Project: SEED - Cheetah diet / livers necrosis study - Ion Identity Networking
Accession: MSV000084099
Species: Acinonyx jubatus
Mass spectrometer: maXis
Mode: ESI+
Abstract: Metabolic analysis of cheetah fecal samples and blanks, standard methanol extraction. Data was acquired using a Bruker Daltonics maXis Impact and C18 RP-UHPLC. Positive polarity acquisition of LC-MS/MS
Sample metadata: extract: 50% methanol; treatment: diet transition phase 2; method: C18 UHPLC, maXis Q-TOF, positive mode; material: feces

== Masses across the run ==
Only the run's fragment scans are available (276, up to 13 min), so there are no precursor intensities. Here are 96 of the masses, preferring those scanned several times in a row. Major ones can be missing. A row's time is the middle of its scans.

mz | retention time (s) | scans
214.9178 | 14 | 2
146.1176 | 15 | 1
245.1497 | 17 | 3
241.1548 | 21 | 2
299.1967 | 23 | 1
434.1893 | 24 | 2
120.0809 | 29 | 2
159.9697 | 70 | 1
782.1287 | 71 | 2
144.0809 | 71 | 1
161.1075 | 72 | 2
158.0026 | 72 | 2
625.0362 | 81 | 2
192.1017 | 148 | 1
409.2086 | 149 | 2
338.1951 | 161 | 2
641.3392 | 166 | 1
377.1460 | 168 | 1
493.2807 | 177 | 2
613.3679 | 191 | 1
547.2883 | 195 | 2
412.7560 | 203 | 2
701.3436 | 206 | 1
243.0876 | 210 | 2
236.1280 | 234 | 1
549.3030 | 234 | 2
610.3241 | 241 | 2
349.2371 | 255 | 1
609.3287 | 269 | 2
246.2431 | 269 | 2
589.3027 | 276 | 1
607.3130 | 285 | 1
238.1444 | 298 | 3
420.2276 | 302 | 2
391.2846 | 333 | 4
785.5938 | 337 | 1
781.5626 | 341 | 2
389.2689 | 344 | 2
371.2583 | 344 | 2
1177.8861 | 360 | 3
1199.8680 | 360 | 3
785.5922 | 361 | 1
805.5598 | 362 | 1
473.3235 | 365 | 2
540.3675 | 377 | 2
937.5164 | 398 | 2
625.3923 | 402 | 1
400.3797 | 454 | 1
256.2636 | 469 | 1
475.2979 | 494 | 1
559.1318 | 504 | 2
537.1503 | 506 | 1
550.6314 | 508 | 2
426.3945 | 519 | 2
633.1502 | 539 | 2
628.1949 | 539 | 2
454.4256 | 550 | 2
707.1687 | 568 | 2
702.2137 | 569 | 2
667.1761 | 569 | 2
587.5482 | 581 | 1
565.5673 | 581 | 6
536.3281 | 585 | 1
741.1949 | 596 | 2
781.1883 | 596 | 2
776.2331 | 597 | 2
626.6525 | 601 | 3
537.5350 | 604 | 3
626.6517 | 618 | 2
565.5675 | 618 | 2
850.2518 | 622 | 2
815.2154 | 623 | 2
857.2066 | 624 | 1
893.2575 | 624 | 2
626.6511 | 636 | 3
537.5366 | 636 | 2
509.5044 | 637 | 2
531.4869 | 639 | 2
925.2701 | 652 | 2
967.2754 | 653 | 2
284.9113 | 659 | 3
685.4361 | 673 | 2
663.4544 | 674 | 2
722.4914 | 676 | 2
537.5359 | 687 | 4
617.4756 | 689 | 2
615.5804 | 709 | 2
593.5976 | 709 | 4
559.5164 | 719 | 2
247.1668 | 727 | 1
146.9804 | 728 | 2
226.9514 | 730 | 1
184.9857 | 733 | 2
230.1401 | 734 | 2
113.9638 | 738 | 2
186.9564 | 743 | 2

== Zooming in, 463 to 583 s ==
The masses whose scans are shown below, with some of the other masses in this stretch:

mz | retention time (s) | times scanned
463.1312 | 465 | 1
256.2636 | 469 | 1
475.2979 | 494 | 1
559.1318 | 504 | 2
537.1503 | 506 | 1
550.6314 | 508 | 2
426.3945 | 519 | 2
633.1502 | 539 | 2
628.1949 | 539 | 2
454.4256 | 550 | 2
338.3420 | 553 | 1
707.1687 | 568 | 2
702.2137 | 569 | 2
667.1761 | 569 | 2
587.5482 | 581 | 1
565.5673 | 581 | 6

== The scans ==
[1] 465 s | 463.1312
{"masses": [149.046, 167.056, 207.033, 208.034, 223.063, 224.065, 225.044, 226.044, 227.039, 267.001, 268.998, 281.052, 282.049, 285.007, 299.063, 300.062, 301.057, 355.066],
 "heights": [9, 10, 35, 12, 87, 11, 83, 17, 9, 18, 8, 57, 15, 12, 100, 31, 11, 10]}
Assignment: Fragments with one fitting formula: 149.046 C6H5N4O+. No confident formula. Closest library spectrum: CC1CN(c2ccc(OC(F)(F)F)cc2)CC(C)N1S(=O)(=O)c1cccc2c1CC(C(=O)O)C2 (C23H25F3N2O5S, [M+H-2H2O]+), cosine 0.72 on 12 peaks; too weak to name it.

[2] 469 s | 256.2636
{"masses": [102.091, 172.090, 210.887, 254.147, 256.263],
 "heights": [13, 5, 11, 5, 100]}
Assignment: Likely formula C16H33NO ([M+H]+, ion C16H34NO+).

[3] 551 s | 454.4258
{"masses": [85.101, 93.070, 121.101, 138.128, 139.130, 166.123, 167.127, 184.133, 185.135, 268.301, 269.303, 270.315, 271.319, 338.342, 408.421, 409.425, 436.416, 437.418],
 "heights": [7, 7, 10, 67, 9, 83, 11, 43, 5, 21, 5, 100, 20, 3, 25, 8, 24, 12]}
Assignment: Neutral losses: H2O to 436.416, CH2O2 to 408.421. [M+H]+ of C28H55NO3; a weak lead is 10-(octadecylamino)-10-oxodecanoic acid, CCCCCCCCCCCCCCCCCCNC(=O)CCCCCCCCC(=O)O or something close to it. Estimated probability 0.69. Class: Fatty Acyls.

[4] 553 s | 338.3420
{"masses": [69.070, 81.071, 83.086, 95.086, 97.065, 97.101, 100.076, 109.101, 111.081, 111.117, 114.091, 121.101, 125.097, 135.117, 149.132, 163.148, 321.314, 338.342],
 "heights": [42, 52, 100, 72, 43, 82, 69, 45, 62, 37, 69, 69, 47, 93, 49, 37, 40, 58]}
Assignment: Likely formula C22H43NO ([M+H]+, ion C22H44NO+). Estimated probability 0.96. Class: Fatty Acyls.

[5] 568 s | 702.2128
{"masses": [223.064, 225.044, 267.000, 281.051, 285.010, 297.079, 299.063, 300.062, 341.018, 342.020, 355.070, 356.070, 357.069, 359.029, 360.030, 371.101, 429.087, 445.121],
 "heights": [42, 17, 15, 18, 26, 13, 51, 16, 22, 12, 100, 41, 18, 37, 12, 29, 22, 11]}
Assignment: No confident formula. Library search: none.

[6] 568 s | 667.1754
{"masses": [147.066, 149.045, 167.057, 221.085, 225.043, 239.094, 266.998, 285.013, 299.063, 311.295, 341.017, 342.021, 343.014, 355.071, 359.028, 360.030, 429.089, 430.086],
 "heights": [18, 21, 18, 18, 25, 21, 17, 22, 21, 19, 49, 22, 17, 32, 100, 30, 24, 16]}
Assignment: Likely siloxane background ion. Estimated probability 0.95.

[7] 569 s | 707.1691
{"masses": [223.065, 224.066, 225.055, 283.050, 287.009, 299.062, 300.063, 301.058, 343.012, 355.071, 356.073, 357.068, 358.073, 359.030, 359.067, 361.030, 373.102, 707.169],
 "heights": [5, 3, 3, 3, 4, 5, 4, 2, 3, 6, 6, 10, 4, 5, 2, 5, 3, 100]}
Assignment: No confident formula. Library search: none.

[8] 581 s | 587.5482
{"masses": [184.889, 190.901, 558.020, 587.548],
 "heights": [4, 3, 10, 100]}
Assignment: Composition C36H72N2NaO2+; not identified further. This ion alone may not settle the call.

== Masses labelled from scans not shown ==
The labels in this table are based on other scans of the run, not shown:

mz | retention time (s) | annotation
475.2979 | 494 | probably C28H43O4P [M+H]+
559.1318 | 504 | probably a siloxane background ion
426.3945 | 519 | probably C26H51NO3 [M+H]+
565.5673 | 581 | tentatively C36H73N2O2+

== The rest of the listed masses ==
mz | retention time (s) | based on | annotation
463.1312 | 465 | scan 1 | unlabelled
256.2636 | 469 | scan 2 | probably C16H33NO [M+H]+
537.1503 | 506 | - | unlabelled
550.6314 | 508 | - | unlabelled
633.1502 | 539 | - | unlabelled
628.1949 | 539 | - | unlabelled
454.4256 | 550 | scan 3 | tentatively 10-(octadecylamino)-10-oxodecanoic acid or an isomer, C28H55NO3 [M+H]+, usually a lab contaminant
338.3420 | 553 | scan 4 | probably C22H43NO [M+H]+
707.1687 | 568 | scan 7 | unlabelled
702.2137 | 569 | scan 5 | unlabelled
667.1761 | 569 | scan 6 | probably a siloxane background ion
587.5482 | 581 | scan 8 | probably C36H72N2NaO2+